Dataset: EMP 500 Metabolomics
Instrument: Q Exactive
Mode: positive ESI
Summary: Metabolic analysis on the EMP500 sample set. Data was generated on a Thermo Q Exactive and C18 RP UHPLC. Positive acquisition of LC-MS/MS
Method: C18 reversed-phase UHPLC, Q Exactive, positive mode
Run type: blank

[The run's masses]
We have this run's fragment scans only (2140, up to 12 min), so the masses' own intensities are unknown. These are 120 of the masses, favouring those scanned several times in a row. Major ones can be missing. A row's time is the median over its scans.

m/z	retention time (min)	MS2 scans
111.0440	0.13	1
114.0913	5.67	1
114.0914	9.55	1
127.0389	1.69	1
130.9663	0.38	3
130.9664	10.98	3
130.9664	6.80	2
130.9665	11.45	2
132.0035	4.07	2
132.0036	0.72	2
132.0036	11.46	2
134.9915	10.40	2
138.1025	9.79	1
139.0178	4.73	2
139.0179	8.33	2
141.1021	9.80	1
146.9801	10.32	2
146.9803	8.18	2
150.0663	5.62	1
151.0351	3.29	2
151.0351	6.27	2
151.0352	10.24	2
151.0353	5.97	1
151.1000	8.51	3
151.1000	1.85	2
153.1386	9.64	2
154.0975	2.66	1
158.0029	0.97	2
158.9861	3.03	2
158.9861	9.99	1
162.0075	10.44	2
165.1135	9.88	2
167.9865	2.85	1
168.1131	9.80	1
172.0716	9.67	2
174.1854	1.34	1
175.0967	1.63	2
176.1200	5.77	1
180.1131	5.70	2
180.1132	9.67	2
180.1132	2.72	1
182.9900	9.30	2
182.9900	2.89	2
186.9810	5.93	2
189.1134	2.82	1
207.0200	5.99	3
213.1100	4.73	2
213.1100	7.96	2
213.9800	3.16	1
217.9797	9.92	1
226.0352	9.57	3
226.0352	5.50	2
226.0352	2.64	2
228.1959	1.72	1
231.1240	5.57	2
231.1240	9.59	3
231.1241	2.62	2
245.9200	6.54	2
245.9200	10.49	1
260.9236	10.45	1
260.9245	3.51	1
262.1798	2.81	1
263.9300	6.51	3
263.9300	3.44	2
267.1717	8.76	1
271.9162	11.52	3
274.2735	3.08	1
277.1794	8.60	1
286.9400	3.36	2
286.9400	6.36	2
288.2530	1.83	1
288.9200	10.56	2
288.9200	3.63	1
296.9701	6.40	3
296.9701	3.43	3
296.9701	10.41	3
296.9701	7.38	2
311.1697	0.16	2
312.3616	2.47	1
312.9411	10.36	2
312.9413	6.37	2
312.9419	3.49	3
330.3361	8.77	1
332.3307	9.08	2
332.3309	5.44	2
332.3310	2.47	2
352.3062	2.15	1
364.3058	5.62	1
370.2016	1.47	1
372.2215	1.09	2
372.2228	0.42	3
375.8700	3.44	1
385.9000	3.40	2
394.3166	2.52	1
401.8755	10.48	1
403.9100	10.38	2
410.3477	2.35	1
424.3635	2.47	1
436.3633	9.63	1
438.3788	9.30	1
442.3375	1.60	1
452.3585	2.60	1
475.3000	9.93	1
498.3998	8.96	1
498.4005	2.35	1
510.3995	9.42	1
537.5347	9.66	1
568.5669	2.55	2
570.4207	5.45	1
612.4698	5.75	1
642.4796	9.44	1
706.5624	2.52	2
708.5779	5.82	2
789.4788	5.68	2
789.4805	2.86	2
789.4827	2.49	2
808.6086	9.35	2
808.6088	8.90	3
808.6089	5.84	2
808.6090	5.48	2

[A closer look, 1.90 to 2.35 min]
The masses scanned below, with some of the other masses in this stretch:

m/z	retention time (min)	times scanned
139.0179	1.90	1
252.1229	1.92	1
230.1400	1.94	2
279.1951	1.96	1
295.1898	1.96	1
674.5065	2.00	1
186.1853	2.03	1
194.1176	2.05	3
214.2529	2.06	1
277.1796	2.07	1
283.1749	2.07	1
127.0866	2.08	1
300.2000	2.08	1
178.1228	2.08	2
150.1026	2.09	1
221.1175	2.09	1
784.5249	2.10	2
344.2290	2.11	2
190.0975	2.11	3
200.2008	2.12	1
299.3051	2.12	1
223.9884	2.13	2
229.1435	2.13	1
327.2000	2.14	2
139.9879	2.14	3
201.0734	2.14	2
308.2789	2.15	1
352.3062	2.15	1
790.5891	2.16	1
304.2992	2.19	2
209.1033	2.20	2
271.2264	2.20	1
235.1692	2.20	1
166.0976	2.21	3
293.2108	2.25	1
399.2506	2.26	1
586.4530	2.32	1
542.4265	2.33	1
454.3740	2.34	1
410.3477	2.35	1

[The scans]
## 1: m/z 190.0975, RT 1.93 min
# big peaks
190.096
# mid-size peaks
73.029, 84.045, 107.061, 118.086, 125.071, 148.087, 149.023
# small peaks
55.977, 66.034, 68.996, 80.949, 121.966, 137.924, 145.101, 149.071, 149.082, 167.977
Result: Precursor loses C2H2O to 148.087. Small ions: 145.101 C11H13+, 107.061 C6H7N2+, 84.045 C4H6NO+, 66.034 C4H4N+. No formula scored well. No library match.

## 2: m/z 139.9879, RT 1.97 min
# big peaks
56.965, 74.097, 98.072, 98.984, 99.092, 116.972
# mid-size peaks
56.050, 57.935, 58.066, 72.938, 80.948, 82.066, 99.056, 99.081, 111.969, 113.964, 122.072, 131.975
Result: Likely inorganic or metal-containing ion.

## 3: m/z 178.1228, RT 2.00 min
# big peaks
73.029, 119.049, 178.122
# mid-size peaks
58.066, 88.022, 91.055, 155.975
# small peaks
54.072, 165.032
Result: The ion is C11H16NO+.
Chance of each structure for C11H16NO [M]+:
- trimethyl(phenacyl)azanium, C[N+](C)(C)CC(=O)c1ccccc1: 0.23
- (2-formylphenyl)methyl-trimethylazanium, C[N+](C)(C)Cc1ccccc1C=O: 0.14
- (3-formylphenyl)methyl-trimethylazanium, C[N+](C)(C)Cc1cccc(C=O)c1: 0.10
- (4-formylphenyl)methyl-trimethylazanium, C[N+](C)(C)Cc1ccc(C=O)cc1: 0.03
- not listed: 0.50
Assigned peaks:
- 178.122 precursor
- 119.049 C8H7O+ (C3H9N lost)
- 91.055 C7H7+ (C4H9NO lost)
- 58.066 C3H8N+

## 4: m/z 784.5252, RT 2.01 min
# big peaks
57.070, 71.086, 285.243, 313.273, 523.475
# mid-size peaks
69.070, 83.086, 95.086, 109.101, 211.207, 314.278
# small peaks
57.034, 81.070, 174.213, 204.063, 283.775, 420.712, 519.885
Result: sulfoquinovosyldiacylglycerol; SQDG 14:0_16:0; C39H74O12S; [M+NH4]+.
Assigned peaks:
- 523.475 C33H63O4+
- 313.273 C19H37O3+
- 285.243 C17H33O3+
- 211.207 C14H27O+
- 109.101 C8H13+
- 95.086 C7H11+
- 83.086 C6H11+
- 81.070 C6H9+
- 71.086 C5H11+
- 69.070 C5H9+
- 57.070 C4H9+
- 57.034 C3H5O+

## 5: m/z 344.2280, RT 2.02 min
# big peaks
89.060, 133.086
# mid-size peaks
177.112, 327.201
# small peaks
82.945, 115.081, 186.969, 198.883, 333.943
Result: C14H30O8, seen as [M+NH4]+; assigned to heptaethylene glycol, OCCOCCOCCOCCOCCOCCOCCO. Likely class: Organooxygen compounds.
Chance of each structure for C14H30O8 [M+NH4]+:
- heptaethylene glycol, OCCOCCOCCOCCOCCOCCOCCO: 0.94
- not listed: 0.06
Assigned peaks:
- 327.201 C14H31O8+ (NH3 lost)
- 177.112 C8H17O4+ (piece *CCOCCOCCOCCO)
- 133.086 C6H13O3+ (piece *CCOCCOCCO)
- 89.060 C4H9O2+ (piece *CCOCCO)

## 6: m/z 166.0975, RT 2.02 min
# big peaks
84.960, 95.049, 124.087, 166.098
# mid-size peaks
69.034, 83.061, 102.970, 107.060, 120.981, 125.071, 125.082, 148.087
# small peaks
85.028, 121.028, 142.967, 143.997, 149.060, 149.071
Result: Tentative composition C8H12N3O+.
Chance of each structure for C8H11N3O [M+H]+:
- N-(4,6-dimethylpyrimidin-2-yl)acetamide, CC(=O)Nc1nc(C)cc(C)n1: 0.04
- 1-(4,6-dimethyl-1,3,5-triazin-2-yl)propan-2-one, CC(=O)Cc1nc(C)nc(C)n1: 0.03
- N-(2,6-dimethylpyrimidin-4-yl)acetamide, CC(=O)Nc1cc(C)nc(C)n1 (in silico): 0.03
- not listed: 0.90
Assigned peaks:
- 166.098 precursor
- 149.071 C8H9N2O+ (NH3 lost)
- 148.087 C8H10N3+ (H2O lost)
- 125.071 C6H9N2O+ (C2H3N lost)
- 124.087 C6H10N3+ (C2H2O lost)
- 107.060 C6H7N2+ (C2H5NO lost)
- 95.049 C6H7O+ (C2H5N3 lost)
- 83.061 C4H7N2+ (C4H5NO lost)
- 69.034 C4H5O+ (C4H7N3 lost)

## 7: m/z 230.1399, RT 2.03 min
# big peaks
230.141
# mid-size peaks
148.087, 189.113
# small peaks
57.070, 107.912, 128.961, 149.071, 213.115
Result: The ion is C12H16N5+. Likely class: Diazines.
Assigned peaks:
- 230.141 precursor
- 213.115 C12H13N4+ (NH3 lost)
- 189.113 C10H13N4+ (C2H3N lost)
- 148.087 C8H10N3+ (C4H6N2 lost)
- 57.070 C4H9+

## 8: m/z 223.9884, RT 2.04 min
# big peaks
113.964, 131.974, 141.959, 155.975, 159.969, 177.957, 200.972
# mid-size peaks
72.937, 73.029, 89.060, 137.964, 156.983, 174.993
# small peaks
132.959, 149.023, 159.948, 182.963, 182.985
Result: Likely inorganic or metal-containing ion.

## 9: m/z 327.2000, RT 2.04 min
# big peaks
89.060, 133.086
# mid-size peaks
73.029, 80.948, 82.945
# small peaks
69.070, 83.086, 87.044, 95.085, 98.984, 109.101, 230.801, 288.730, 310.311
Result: C14H30O8, seen as [M+H]+; assigned to heptaethylene glycol, OCCOCCOCCOCCOCCOCCOCCO. Likely class: Organooxygen compounds.
Chance of each structure for C14H30O8 [M+H]+:
- heptaethylene glycol, OCCOCCOCCOCCOCCOCCOCCO: 0.94
- not listed: 0.06
Assigned peaks:
- 133.086 C6H13O3+ (piece *CCOCCOCCO)
- 109.101 C8H13+
- 95.085 C7H11+
- 89.060 C4H9O2+ (piece *CCOCCO)
- 87.044 C4H7O2+
- 83.086 C6H11+
- 73.029 C3H5O2+
- 69.070 C5H9+

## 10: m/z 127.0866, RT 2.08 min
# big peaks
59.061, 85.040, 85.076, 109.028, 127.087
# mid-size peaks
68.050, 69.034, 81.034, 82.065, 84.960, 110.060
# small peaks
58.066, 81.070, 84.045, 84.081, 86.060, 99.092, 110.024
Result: Ion C6H11N2O+, likely [M+H]+ of C6H10N2O; structure open.
Chance of each structure for C6H10N2O [M+H]+:
- 2,4-dimethyl-4,5-dihydro-1H-pyrimidin-6-one, CC1=NC(C)CC(=O)N1: 0.32
- 2,5-dimethyl-4,5-dihydro-1H-pyrimidin-6-one, CC1=NCC(C)C(=O)N1: 0.12
- 2-methyl-1,4,5,6-tetrahydro-1,3-diazepin-7-one, CC1=NCCCC(=O)N1: 0.05
- not listed: 0.51
Assigned peaks:
- 127.087 precursor
- 110.060 C6H8NO+ (NH3 lost)
- 99.092 C5H11N2+ (CO lost)
- 86.060 C4H8NO+ (C2H3N lost)
- 85.076 C4H9N2+ (C2H2O lost)
- 85.040 C3H5N2O+ (C3H6 lost)
- 84.081 C5H10N+ (HNCO lost)
- 84.045 C4H6NO+ (C2H5N lost)
- 82.065 C5H8N+ (CH3NO lost)
- 81.034 C5H5O+ (CH6N2 lost)
- 69.034 C4H5O+ (C2H6N2 lost)
- 68.050 C4H6N+ (C2H5NO lost)
- 59.061 C2H7N2+ (C4H4O lost)
- 58.066 C3H8N+ (C3H3NO lost)

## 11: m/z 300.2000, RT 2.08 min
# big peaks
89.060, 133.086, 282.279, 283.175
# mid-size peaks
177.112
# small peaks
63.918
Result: C12H26O7, seen as [M+NH4]+; assigned to Hexaethylene glycol, OCCOCCOCCOCCOCCOCCO. Likely class: Organooxygen compounds.
Chance of each structure for C12H26O7 [M+NH4]+:
- Hexaethylene glycol, OCCOCCOCCOCCOCCOCCO: 0.92
- not listed: 0.08
Assigned peaks:
- 283.175 C12H27O7+ (NH3 lost)
- 133.086 C6H13O3+ (piece *CCOCCOCCO)
- 89.060 C4H9O2+ (piece *CCOCCO)

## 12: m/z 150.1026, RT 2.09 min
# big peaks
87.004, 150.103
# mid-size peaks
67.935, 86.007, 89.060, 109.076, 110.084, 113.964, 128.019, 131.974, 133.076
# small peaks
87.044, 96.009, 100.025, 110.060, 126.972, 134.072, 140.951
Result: Tentative composition C8H12N3+. The call may need more than this one scan. Much of the strong signal is not assigned to this ion.

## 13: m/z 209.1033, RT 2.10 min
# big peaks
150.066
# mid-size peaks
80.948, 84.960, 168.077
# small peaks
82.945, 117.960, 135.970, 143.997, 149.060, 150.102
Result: Tentative composition C9H13N4O2+. Another ion of the same compound would help confirm this.
Assigned peaks:
- 168.077 C7H10N3O2+ (C2H3N lost)
- 150.066 C7H8N3O+ (C2H5NO lost)

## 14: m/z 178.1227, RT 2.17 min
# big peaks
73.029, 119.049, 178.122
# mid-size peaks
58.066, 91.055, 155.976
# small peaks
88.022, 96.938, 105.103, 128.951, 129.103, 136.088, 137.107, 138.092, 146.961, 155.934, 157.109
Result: The ion is C11H16NO+.
Chance of each structure for C11H16NO [M]+:
- trimethyl(phenacyl)azanium, C[N+](C)(C)CC(=O)c1ccccc1: 0.23
- (2-formylphenyl)methyl-trimethylazanium, C[N+](C)(C)Cc1ccccc1C=O: 0.14
- (3-formylphenyl)methyl-trimethylazanium, C[N+](C)(C)Cc1cccc(C=O)c1: 0.10
- (4-formylphenyl)methyl-trimethylazanium, C[N+](C)(C)Cc1ccc(C=O)cc1: 0.03
- not listed: 0.50
Assigned peaks:
- 178.122 precursor
- 138.092 C8H12NO+ (C3H4 lost)
- 136.088 C9H12O+•
- 119.049 C8H7O+ (C3H9N lost)
- 91.055 C7H7+ (C4H9NO lost)
- 58.066 C3H8N+

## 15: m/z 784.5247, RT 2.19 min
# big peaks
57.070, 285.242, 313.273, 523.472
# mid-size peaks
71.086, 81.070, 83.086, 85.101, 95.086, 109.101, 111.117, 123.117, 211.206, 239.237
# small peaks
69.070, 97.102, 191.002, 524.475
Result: Level 3: SQDG 14:0_16:0 | C39H74O12S | [M+NH4]+.
Assigned peaks:
- 523.472 C33H63O4+
- 313.273 C19H37O3+
- 285.242 C17H33O3+
- 239.237 C16H31O+
- 211.206 C14H27O+
- 191.002 C6H7O5S+
- 123.117 C9H15+
- 111.117 C8H15+
- 109.101 C8H13+
- 97.102 C7H13+
- 95.086 C7H11+
- 85.101 C6H13+
- 83.086 C6H11+
- 81.070 C6H9+
- 71.086 C5H11+
- 69.070 C5H9+
- 57.070 C4H9+

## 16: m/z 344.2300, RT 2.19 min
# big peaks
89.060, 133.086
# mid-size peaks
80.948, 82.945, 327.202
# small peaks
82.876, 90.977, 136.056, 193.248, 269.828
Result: C14H30O8, seen as [M+NH4]+; assigned to heptaethylene glycol, OCCOCCOCCOCCOCCOCCOCCO.
Chance of each structure for C14H30O8 [M+NH4]+:
- heptaethylene glycol, OCCOCCOCCOCCOCCOCCOCCO: 0.92
- not listed: 0.08
Assigned peaks:
- 327.202 C14H31O8+ (NH3 lost)
- 133.086 C6H13O3+ (piece *CCOCCOCCO)
- 89.060 C4H9O2+ (piece *CCOCCO)

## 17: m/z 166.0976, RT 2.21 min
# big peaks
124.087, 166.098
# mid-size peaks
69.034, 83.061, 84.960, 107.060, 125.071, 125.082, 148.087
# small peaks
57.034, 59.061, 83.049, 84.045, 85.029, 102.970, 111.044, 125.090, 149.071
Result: Ion C8H12N3O+, likely [M+H]+ of C8H11N3O; structure open.
Chance of each structure for C8H11N3O [M+H]+:
- N-(2,4-diaminophenyl)acetamide, CC(=O)Nc1ccc(N)cc1N: 0.08
- CC(=O)Nc1cnc(C)nc1C (in silico): 0.05
- N-(2,5-dimethylpyrimidin-4-yl)acetamide, CC(=O)Nc1nc(C)ncc1C (in silico): 0.03
- not listed: 0.84
Assigned peaks:
- 166.098 precursor
- 148.087 C8H10N3+ (H2O lost)
- 125.071 C6H9N2O+ (C2H3N lost)
- 124.087 C6H10N3+ (C2H2O lost)
- 107.060 C6H7N2+ (C2H5NO lost)
- 84.045 C4H6NO+ (C4H6N2 lost)
- 83.061 C4H7N2+ (C4H5NO lost)
- 69.034 C4H5O+ (C4H7N3 lost)

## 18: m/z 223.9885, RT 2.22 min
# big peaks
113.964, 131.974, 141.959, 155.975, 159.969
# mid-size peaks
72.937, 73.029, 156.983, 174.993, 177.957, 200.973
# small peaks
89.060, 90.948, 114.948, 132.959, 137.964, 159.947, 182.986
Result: Likely inorganic or metal-containing ion.

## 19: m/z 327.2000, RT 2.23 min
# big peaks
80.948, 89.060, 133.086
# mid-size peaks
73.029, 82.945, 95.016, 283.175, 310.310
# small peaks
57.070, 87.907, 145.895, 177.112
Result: C14H30O8, seen as [M+H]+; assigned to heptaethylene glycol, OCCOCCOCCOCCOCCOCCOCCO. Likely class: Organooxygen compounds.
Chance of each structure for C14H30O8 [M+H]+:
- heptaethylene glycol, OCCOCCOCCOCCOCCOCCOCCO: 0.92
- not listed: 0.08
Assigned peaks:
- 283.175 C12H27O7+ (C2H4O lost)
- 177.112 C8H17O4+ (piece *CCOCCOCCOCCO)
- 133.086 C6H13O3+ (piece *CCOCCOCCO)
- 89.060 C4H9O2+ (piece *CCOCCO)
- 73.029 C3H5O2+
- 57.070 C4H9+

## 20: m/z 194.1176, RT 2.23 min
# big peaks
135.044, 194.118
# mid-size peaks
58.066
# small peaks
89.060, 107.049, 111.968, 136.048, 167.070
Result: Tentatively (4-carboxyphenyl)methyl-trimethylazanium, C[N+](C)(C)Cc1ccc(C(=O)O)cc1 (C11H16NO2, [M]+).
Chance of each structure for C11H16NO2 [M]+:
- (4-carboxyphenyl)methyl-trimethylazanium, C[N+](C)(C)Cc1ccc(C(=O)O)cc1: 0.58
- (3-carboxyphenyl)methyl-trimethylazanium, C[N+](C)(C)Cc1cccc(C(=O)O)c1: 0.06
- not listed: 0.36
Assigned peaks:
- 194.118 precursor
- 135.044 C8H7O2+ (C3H9N lost)
- 107.049 C7H7O+ (C4H9NO lost)
- 58.066 C3H8N+

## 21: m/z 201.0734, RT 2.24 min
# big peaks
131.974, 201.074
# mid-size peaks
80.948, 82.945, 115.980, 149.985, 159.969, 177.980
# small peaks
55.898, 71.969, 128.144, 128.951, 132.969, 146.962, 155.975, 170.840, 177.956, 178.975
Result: Likely inorganic or metal-containing ion.

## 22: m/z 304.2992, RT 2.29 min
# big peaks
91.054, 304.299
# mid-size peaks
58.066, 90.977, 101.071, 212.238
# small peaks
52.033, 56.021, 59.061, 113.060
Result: Benzododecinium, CCCCCCCCCCCC[N+](C)(C)Cc1ccccc1 or a close isomer (C21H38N, [M]+). Likely class: Benzene and substituted derivatives.
Chance of each structure for C21H38N [M]+:
- Benzododecinium, CCCCCCCCCCCC[N+](C)(C)Cc1ccccc1: 0.49
- not listed: 0.51
Assigned peaks:
- 304.299 precursor
- 212.238 C14H30N+ (C7H8 lost)
- 91.054 C7H7+
- 58.066 C3H8N+

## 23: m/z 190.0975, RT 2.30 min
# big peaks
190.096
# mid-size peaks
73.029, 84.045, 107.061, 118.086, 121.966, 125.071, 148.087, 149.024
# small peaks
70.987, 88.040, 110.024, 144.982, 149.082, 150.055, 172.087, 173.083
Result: Ion C10H12N3O+, likely [M+H]+ of C10H11N3O; structure open.
Chance of each structure for C10H11N3O [M+H]+:
- Cc1cc(C)n2c(=O)cc(C)nc2n1 (in silico): 0.12
- not listed: 0.88
Assigned peaks:
- 190.096 precursor
- 172.087 C10H10N3+ (H2O lost)
- 148.087 C8H10N3+ (C2H2O lost)
- 125.071 C6H9N2O+ (C4H3N lost)
- 107.061 C6H7N2+ (C4H5NO lost)
- 84.045 C4H6NO+

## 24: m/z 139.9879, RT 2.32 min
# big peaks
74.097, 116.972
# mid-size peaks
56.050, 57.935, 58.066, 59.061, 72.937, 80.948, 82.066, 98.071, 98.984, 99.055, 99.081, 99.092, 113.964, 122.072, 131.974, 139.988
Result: Likely inorganic or metal-containing ion. A better scan would help confirm this.

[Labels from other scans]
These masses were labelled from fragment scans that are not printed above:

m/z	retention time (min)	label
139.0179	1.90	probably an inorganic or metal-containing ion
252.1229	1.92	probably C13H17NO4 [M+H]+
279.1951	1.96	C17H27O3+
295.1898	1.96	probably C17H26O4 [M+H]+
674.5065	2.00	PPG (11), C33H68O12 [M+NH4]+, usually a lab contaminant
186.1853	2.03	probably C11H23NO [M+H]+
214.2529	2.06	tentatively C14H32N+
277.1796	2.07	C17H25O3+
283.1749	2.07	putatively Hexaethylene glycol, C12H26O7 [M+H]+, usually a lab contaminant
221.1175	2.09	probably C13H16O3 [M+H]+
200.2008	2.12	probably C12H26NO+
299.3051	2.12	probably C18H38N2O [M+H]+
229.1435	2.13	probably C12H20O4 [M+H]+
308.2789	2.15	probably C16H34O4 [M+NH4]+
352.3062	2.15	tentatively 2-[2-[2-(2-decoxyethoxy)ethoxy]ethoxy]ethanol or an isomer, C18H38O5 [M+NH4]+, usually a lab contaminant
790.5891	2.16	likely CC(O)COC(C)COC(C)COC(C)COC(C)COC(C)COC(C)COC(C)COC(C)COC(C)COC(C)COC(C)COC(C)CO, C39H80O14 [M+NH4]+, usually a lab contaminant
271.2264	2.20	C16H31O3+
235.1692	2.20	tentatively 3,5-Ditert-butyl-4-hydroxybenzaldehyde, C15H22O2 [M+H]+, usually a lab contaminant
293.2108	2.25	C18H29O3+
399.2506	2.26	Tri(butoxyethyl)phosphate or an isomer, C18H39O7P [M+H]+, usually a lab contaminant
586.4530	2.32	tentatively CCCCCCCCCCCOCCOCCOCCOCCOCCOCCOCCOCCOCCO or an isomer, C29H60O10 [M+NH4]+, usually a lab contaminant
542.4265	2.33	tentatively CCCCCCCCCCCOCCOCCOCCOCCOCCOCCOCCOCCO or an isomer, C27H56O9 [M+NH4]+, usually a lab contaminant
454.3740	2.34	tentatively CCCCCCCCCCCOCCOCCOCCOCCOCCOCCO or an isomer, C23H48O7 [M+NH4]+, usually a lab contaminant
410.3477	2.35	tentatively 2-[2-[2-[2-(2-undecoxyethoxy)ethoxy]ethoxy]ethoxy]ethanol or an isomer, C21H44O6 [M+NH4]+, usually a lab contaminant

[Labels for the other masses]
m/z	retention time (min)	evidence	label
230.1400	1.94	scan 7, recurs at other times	C12H16N5+ (perhaps background, or a peak's tail)
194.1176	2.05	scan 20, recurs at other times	tentatively (4-carboxyphenyl)methyl-trimethylazanium, C11H16NO2 [M]+, usually a lab contaminant (perhaps background, or a peak's tail)
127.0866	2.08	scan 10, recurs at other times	probably C6H10N2O [M+H]+ (perhaps background, or a peak's tail)
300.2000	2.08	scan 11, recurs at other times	Hexaethylene glycol, C12H26O7 [M+NH4]+, usually a lab contaminant (perhaps background, or a peak's tail)
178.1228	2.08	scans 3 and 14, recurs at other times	C11H16NO+ (perhaps background, or a peak's tail)
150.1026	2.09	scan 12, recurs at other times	tentatively C8H12N3+ (the spectrum may be mixed) (perhaps background, or a peak's tail)
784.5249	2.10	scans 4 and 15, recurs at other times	SQDG 14:0_16:0, C39H74O12S [M+NH4]+ (perhaps background, or a peak's tail)
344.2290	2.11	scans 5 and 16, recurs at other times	heptaethylene glycol, C14H30O8 [M+NH4]+, usually a lab contaminant (perhaps background, or a peak's tail)
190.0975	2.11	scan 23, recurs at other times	probably C10H11N3O [M+H]+ (perhaps background, or a peak's tail)
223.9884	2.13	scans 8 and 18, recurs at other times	probably an inorganic or metal-containing ion (perhaps background, or a peak's tail)
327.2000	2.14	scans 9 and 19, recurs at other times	heptaethylene glycol, C14H30O8 [M+H]+, usually a lab contaminant (perhaps background, or a peak's tail)
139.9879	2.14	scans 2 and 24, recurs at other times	probably an inorganic or metal-containing ion (perhaps background, or a peak's tail)
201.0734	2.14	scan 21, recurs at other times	probably an inorganic or metal-containing ion (perhaps background, or a peak's tail)
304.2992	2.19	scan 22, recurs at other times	Benzododecinium or an isomer, C21H38N [M]+, usually a lab contaminant (perhaps background, or a peak's tail)
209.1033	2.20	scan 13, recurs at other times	tentatively C9H13N4O2+ (perhaps background, or a peak's tail)
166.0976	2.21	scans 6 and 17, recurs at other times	probably C8H11N3O [M+H]+ (perhaps background, or a peak's tail)